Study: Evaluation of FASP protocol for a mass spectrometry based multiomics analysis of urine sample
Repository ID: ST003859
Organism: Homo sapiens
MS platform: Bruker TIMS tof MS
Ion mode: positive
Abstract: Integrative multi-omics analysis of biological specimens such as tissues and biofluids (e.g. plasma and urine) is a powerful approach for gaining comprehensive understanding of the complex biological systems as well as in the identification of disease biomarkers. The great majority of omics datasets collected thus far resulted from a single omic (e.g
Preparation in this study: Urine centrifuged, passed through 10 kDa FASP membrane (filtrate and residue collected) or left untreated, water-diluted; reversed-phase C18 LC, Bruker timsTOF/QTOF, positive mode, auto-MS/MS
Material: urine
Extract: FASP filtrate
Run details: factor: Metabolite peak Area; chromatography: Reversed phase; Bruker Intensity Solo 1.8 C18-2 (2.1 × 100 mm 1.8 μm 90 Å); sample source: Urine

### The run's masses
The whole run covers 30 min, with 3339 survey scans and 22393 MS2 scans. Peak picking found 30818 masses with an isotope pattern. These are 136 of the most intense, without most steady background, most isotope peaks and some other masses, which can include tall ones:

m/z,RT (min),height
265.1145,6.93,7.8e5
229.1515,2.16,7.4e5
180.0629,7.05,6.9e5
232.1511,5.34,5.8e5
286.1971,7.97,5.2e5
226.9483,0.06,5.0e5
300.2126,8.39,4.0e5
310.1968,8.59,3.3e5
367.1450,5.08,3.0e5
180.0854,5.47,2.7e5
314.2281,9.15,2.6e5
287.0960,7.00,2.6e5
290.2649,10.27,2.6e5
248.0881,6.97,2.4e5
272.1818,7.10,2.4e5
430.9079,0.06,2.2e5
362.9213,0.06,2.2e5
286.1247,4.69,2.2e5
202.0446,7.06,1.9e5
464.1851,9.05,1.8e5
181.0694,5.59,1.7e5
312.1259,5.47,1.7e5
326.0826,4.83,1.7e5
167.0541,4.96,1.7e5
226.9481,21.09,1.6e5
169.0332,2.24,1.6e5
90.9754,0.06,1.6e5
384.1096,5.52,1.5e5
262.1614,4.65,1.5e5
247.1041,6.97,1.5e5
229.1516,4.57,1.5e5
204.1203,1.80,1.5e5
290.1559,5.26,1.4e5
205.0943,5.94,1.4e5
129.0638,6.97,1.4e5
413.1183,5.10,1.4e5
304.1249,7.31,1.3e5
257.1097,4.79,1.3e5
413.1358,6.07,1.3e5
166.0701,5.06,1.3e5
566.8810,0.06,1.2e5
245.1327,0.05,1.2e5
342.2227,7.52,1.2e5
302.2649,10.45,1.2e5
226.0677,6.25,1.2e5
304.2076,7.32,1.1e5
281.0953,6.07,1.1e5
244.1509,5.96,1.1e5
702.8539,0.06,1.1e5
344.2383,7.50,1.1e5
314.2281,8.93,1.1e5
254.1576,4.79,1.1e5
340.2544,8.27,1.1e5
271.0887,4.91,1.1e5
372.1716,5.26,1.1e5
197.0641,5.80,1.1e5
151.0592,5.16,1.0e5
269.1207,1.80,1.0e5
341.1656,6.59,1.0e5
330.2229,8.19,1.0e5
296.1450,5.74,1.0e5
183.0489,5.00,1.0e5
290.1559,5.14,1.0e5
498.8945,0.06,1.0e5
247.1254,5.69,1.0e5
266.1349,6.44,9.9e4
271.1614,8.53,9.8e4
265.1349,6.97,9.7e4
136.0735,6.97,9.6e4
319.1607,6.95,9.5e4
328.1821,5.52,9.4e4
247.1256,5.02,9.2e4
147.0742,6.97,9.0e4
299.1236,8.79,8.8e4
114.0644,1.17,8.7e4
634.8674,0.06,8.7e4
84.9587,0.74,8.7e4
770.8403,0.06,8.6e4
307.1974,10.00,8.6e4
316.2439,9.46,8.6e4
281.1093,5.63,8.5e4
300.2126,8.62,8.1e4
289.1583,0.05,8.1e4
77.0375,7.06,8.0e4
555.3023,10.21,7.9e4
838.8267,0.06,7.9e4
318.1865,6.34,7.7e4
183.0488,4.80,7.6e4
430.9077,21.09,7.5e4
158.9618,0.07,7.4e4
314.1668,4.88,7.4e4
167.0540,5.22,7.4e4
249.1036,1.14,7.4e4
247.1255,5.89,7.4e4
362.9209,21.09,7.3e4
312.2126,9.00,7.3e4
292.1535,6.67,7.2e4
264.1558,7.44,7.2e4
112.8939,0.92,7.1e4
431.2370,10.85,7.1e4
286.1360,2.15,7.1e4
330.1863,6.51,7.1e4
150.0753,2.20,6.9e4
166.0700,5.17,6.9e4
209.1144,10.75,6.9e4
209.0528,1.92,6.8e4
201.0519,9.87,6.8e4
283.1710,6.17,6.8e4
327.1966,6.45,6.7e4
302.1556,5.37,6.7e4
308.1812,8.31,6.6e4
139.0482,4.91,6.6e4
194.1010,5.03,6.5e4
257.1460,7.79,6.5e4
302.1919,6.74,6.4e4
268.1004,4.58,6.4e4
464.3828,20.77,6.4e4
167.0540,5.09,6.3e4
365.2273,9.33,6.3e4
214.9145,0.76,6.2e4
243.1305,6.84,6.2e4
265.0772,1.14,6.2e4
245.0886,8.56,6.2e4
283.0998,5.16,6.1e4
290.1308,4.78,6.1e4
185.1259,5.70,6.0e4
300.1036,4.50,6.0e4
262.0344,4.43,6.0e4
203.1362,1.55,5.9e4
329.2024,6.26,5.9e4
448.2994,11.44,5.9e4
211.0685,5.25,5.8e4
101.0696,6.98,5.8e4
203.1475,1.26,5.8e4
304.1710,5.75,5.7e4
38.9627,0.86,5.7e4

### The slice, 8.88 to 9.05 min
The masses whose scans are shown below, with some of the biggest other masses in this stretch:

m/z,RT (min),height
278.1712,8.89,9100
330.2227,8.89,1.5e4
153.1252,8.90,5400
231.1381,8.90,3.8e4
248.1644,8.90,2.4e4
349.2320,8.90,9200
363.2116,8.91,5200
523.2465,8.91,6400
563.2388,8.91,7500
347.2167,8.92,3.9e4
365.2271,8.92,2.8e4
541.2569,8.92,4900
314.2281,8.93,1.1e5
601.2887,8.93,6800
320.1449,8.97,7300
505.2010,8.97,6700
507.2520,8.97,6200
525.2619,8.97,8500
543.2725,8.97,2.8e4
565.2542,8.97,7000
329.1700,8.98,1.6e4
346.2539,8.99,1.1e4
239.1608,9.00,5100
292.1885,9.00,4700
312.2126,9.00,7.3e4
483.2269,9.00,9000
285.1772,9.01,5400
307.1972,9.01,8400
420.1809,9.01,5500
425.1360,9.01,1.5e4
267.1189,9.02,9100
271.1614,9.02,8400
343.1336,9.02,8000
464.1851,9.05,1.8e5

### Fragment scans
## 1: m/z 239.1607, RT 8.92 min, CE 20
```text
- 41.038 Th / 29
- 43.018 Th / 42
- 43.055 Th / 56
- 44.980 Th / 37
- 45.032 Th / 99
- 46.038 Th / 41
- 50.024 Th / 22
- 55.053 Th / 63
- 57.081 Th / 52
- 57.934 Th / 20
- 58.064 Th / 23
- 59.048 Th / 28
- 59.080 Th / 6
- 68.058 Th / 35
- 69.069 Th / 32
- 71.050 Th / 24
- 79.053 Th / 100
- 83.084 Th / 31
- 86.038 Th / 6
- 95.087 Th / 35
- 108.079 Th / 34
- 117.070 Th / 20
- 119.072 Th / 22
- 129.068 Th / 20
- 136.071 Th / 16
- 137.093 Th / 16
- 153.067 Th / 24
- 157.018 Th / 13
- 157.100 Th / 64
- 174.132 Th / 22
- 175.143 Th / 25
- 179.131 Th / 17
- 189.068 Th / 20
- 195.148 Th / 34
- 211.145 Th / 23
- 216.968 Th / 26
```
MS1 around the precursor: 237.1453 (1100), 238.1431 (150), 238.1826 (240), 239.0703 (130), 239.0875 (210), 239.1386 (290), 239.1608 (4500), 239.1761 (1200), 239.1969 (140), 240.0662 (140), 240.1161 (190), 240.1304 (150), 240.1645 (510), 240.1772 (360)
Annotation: Ion formula C14H23O3+; adduct and structure open. This scan alone may not settle the call. Confidence 0.92.

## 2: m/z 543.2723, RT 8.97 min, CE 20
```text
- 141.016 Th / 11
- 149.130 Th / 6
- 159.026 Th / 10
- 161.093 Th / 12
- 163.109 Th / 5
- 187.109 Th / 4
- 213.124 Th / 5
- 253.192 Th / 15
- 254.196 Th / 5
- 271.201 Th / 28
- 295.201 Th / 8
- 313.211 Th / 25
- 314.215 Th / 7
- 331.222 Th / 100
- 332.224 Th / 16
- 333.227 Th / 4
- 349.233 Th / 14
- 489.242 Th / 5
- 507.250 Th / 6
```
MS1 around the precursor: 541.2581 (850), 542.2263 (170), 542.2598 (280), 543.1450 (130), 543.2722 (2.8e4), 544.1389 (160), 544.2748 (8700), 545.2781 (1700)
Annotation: C27H43O11+; most likely C27H42O11 as [M+H]+. No structure assigned. Confidence 0.90.
Candidates for C27H42O11 [M+H]+, with the chance of each:
- CC12CCC(OC3OC(C(=O)O)C(O)C(O)C3O)CC1CCC1C2C(=O)CC2(C)C1CCC2(O)C(O)CO 16%
- Cortolone-3-glucuronide, CC12CC(OC3OC(C(=O)O)C(O)C(O)C3O)CCC1CCC1C2C(=O)CC2(C)C1CCC2(O)C(O)CO 7%
- CC12CCC(O)CC1CCC1C2C(O)CC2(C)C1CCC2(O)C(=O)COC1OC(C(=O)O)C(O)C(O)C1O 4%
- something else 73%

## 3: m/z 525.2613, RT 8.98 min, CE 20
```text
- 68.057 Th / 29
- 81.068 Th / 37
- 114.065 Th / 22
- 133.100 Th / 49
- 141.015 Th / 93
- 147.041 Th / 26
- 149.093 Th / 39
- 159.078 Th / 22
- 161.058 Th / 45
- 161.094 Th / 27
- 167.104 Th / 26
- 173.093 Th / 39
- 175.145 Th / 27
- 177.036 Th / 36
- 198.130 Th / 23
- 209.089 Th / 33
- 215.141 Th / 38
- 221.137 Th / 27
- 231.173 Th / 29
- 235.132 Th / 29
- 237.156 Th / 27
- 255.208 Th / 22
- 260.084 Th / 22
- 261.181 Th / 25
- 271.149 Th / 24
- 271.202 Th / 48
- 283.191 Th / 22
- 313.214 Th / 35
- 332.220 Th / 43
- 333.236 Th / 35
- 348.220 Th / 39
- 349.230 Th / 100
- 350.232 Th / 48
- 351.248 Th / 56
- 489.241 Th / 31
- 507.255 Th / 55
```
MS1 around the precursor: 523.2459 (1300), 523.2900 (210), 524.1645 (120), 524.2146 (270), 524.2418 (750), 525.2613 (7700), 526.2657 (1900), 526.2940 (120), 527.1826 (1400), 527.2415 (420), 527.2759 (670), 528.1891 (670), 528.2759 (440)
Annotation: Mass differences fit H2O to 507.255, 2 H2O to 489.241, C6H8O6 to 349.230. Best ion formula, uncertain: C27H41O10+. This scan alone may not settle the call. Confidence 0.78.
Candidates for C27H40O10 [M+H]+, with the chance of each:
- CC12CC(=O)C3C(CCC4CC(OC5OC(C(=O)O)C(O)C(O)C5O)CCC43C)C1CCC2C(=O)CO 5%
- CC12CC(=O)C3C(CCC4CC(O)CCC43C)C1CCC2C(=O)COC1OC(C(=O)O)C(O)C(O)C1O 5%
- something else 90%

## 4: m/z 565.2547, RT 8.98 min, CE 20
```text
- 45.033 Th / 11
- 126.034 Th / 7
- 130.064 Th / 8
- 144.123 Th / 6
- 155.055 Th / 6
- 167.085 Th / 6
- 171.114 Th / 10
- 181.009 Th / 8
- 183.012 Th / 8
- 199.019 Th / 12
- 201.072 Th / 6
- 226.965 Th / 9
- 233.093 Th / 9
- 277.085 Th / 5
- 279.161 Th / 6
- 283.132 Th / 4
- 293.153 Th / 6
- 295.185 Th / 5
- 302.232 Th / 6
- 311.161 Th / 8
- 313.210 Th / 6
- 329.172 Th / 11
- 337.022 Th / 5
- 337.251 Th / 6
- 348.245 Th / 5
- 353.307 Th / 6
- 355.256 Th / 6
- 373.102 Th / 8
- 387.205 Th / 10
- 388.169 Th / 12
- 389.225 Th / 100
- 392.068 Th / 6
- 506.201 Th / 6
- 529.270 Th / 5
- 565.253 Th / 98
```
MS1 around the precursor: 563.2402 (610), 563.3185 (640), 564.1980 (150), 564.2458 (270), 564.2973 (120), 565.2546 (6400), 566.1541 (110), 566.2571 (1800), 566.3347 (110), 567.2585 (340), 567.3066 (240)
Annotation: Comes out with scan 2, and the two masses fit one molecule, C27H42O11, as [M+H]+ there and [M+Na]+ here. That would make the ion C27H42NaO11+.

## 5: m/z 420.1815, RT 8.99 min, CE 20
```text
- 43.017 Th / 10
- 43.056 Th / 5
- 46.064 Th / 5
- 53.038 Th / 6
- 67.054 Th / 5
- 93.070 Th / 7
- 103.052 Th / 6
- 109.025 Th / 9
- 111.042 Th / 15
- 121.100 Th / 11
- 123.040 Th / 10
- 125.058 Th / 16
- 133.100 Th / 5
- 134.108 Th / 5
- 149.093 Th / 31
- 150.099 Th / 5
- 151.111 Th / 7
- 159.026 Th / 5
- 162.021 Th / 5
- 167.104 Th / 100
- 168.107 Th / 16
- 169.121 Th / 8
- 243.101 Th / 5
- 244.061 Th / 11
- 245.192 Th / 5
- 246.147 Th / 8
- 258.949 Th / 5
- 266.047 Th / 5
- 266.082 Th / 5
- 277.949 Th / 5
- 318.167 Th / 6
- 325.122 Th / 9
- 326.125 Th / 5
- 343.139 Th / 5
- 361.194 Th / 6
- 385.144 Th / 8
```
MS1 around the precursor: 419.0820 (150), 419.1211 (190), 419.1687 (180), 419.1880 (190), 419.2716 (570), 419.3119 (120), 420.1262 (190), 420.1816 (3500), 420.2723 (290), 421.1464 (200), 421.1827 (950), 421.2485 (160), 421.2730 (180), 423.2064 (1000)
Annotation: Best ion formula, uncertain: C18H30NO10+. This scan alone may not settle the call. Confidence 0.79.

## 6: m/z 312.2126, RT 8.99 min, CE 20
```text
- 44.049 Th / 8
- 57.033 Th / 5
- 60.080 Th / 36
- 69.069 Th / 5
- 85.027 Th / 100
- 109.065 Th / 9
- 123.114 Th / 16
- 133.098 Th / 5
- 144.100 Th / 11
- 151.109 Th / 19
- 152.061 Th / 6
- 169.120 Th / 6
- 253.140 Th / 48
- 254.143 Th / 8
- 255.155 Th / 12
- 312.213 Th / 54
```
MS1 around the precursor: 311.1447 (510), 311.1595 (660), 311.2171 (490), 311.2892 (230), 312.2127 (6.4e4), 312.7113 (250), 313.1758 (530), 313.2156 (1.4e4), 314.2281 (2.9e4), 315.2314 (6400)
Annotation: Mass differences fit C3H9N to 253.140. Probably CAR 10:2, C17H29NO4, as [M+H]+. Confidence 0.72.

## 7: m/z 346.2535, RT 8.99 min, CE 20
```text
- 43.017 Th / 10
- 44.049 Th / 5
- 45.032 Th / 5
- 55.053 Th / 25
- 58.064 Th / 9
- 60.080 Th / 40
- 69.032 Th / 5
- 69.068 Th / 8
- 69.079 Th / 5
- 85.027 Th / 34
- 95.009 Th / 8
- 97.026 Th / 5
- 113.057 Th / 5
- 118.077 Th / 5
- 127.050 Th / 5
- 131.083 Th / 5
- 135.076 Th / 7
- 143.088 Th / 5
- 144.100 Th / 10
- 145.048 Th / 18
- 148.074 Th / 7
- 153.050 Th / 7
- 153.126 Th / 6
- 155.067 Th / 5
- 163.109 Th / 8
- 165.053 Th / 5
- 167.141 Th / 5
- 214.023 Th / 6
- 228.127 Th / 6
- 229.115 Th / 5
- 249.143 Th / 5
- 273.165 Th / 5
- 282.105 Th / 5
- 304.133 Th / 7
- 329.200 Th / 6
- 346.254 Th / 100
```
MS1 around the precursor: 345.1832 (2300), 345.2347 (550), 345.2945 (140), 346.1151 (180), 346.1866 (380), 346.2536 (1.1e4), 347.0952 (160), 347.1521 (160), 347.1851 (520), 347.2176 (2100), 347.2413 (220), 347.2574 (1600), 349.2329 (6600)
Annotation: Best ion formula, uncertain: C18H36NO5+. This scan alone may not settle the call. Confidence 0.74.

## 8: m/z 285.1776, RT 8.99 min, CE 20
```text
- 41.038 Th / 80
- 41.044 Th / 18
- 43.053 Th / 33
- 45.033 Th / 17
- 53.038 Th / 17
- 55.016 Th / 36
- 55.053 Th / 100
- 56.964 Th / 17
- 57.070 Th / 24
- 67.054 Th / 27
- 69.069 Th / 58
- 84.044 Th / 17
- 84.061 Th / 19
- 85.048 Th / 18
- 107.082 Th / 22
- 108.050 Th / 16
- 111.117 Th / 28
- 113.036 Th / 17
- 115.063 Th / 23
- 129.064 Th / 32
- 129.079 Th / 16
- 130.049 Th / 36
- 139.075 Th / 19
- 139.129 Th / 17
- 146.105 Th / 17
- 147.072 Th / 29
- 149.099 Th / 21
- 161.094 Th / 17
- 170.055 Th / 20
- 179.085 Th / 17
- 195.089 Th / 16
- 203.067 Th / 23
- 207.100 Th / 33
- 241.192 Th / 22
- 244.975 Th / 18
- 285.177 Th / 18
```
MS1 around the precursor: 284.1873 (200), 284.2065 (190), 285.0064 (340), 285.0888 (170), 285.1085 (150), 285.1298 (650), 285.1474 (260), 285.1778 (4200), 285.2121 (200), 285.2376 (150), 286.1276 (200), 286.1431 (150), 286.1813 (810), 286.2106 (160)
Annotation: Fragments with one fitting formula: 69.069 C5H9+, 55.053 C4H7+, 55.016 C3H3O+, 43.053 C3H7+, 41.038 C3H5+. Candidate ion formulas, none certain: C14H25N2O4+ 0.28.

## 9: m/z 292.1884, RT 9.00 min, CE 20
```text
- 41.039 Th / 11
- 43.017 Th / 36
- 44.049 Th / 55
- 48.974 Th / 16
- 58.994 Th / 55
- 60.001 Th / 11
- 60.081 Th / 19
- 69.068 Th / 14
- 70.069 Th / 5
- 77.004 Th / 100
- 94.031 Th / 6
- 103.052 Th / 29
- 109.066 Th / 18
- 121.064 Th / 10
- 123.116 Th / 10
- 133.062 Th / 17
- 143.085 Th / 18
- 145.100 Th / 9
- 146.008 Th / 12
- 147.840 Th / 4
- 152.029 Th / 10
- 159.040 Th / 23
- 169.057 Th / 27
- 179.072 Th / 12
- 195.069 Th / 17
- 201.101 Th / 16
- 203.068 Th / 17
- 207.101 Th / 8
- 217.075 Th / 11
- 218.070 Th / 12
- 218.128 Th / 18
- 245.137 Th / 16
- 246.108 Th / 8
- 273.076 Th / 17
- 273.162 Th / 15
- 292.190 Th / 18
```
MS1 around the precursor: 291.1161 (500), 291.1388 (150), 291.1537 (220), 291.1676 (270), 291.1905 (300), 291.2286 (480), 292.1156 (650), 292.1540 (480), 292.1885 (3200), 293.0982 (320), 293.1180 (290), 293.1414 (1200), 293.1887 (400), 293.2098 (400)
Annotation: Fragments with one fitting formula: 69.068 C5H9+, 60.081 C3H10N+, 44.049 C2H6N+, 43.017 C2H3O+, 41.039 C3H5+.

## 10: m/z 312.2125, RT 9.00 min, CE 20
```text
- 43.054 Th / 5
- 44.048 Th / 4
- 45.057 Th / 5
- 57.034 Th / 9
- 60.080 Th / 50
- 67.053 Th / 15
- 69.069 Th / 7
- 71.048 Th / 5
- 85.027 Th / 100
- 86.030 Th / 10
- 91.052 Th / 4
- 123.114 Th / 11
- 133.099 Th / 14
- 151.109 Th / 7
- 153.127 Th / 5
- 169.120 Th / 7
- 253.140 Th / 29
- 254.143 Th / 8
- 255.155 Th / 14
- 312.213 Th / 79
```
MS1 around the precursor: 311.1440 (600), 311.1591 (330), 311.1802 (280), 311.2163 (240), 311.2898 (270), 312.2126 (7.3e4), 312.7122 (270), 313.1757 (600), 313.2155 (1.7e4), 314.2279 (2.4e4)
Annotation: Mass differences fit C3H9N to 253.140. Tentatively the lipid CAR 10:2 (C17H29NO4, [M+H]+). Confidence 0.58.

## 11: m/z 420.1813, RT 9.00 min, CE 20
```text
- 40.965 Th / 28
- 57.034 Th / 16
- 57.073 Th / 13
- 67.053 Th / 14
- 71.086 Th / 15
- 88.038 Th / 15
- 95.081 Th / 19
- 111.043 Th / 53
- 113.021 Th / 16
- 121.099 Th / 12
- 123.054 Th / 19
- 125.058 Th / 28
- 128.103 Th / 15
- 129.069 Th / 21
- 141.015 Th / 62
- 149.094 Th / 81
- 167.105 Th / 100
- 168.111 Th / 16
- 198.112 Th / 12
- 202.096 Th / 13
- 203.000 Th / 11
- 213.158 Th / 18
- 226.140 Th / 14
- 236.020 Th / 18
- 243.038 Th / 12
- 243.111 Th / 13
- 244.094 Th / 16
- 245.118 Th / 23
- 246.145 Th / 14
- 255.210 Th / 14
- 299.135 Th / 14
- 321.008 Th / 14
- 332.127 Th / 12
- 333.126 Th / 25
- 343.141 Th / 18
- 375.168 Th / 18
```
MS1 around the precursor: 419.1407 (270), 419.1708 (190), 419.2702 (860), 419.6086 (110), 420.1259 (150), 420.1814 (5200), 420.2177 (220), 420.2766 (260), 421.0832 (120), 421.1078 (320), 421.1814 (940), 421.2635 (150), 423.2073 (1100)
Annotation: Best ion formula, uncertain: C18H30NO10+. This scan alone may not settle the call. Confidence 0.79.

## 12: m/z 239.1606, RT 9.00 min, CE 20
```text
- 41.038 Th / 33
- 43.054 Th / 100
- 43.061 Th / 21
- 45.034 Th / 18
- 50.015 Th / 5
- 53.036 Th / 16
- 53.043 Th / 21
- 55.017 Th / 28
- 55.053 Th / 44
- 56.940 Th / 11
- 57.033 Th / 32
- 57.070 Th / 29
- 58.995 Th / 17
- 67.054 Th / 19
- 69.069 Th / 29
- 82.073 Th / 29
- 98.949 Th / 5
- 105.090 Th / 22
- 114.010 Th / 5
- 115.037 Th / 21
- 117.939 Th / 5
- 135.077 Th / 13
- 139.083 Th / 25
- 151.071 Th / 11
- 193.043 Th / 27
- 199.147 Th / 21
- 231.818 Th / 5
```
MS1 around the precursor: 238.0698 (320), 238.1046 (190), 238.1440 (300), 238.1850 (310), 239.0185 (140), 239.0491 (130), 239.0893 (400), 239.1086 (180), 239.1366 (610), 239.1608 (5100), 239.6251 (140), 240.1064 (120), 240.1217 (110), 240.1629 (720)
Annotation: Ion formula C14H23O3+; adduct and structure open. This scan alone may not settle the call. Confidence 0.90.

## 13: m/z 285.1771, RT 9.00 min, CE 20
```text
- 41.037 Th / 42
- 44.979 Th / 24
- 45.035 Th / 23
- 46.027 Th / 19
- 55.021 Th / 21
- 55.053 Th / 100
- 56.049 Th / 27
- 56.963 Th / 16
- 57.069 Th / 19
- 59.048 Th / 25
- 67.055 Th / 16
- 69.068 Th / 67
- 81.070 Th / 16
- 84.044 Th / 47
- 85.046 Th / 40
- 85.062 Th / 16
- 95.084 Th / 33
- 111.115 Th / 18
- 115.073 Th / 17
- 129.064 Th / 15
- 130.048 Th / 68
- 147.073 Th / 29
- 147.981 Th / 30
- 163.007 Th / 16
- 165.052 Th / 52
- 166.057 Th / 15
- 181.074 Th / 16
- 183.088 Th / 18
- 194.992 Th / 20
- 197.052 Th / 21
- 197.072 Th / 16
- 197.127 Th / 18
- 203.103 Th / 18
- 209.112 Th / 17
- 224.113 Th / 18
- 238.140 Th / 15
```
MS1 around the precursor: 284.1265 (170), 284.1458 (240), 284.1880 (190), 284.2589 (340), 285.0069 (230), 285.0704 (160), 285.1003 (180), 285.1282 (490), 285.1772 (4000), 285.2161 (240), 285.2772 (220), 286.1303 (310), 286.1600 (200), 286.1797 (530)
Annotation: Fragments with one fitting formula: 69.068 C5H9+, 59.048 C3H7O+, 56.049 C3H6N+, 55.053 C4H7+, 41.037 C3H5+.

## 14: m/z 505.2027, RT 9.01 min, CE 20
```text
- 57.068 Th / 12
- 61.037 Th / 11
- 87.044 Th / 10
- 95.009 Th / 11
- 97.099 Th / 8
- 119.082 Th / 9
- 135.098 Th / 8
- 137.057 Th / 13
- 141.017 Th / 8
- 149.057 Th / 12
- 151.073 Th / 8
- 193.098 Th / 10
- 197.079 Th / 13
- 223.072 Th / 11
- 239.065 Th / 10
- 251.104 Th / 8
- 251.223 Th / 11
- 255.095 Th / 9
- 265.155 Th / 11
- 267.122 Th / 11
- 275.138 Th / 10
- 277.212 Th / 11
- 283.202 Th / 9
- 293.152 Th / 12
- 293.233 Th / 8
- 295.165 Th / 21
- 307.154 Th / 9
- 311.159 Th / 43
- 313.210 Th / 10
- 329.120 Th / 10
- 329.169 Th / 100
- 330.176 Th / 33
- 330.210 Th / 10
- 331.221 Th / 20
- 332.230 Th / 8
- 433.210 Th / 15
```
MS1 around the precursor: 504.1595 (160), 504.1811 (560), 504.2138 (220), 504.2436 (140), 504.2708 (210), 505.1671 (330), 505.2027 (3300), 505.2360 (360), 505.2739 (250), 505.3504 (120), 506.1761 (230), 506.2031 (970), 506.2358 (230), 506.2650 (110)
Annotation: Mass differences fit C6H8O6 to 329.169. Best ion formula, uncertain: C26H33O10+. This scan alone may not settle the call. Confidence 0.75.

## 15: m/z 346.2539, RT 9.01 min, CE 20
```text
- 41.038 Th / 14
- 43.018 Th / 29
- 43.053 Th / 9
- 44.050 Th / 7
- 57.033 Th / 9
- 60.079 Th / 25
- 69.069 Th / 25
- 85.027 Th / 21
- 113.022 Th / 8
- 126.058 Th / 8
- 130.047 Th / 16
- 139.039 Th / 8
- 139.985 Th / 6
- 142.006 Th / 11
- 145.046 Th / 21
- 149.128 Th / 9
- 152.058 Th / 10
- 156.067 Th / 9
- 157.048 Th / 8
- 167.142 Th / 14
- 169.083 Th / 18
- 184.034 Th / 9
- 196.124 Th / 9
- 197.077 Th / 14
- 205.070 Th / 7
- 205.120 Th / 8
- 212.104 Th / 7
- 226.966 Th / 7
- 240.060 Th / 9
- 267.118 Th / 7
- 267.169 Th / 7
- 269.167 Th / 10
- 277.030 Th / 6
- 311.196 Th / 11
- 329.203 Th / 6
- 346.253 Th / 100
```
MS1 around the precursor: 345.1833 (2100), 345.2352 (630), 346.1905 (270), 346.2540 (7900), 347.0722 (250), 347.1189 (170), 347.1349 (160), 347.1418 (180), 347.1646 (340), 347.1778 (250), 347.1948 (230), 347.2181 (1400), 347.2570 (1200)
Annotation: Best ion formula, uncertain: C18H36NO5+. This scan alone may not settle the call.

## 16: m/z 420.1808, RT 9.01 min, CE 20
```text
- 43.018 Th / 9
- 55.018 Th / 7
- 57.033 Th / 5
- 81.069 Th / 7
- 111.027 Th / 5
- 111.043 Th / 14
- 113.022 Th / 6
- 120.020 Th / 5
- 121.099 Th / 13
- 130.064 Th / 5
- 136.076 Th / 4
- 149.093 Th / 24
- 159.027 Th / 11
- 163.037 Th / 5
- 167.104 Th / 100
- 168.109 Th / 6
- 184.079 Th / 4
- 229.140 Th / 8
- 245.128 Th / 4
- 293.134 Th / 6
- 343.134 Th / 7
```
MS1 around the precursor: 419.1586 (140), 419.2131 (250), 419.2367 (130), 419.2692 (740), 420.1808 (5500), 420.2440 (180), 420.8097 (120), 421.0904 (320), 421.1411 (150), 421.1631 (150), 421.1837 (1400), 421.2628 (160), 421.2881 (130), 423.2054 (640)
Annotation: Best ion formula, uncertain: C18H30NO10+. This scan alone may not settle the call. Confidence 0.79.

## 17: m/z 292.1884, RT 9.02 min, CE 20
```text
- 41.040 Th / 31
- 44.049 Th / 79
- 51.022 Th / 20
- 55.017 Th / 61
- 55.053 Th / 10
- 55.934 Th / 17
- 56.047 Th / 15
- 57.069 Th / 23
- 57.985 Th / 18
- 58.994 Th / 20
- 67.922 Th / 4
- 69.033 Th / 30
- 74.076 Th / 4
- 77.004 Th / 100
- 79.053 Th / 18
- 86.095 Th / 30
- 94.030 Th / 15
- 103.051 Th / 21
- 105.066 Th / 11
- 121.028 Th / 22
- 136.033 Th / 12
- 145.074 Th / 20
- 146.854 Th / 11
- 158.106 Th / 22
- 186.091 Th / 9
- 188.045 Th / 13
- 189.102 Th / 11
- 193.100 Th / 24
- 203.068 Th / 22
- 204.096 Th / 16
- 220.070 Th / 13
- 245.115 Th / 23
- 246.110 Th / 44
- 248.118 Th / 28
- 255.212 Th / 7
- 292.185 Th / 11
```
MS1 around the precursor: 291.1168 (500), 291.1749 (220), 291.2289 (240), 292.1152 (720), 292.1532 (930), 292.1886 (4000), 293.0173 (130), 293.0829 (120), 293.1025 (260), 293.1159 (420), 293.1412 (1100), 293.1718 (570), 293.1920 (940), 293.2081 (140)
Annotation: Fragments with one fitting formula: 86.095 C5H12N+, 57.069 C4H9+, 55.017 C3H3O+, 44.049 C2H6N+, 41.040 C3H5+. Commonly read as 86.095 (leucine or isoleucine immonium), though other structures fit.

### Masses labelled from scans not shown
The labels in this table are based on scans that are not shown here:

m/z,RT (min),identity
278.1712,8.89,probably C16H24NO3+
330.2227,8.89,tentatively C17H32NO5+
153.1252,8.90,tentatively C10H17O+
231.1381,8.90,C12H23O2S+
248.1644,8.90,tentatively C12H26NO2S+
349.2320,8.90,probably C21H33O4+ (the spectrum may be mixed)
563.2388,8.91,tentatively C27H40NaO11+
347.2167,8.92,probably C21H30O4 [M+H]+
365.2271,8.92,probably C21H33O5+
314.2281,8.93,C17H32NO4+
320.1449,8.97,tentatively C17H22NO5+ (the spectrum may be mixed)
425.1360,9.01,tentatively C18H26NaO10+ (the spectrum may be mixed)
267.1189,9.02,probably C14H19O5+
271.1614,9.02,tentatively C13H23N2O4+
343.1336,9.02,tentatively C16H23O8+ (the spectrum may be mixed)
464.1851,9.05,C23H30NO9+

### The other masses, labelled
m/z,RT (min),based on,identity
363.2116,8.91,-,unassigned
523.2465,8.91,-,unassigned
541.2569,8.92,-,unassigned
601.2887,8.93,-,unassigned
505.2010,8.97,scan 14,tentatively C26H33O10+
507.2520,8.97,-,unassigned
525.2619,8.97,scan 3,tentatively C27H41O10+
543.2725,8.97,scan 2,probably C27H42O11 [M+H]+
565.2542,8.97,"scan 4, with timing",probably [M+Na]+ of the molecule that gives 543.2725 (C27H42O11)
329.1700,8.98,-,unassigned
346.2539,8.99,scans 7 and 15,tentatively C18H36NO5+
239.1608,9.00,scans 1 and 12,probably C14H23O3+
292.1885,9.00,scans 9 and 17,unassigned
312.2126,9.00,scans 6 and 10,"likely CAR 10:2, C17H29NO4 [M+H]+"
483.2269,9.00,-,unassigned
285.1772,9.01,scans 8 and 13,unassigned
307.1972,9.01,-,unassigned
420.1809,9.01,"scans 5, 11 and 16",tentatively C18H30NO10+

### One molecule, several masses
- At 8.97 min, 2 masses probably come from one molecule, C27H42O11: 543.2725 [M+H]+ and 565.2542 [M+Na]+.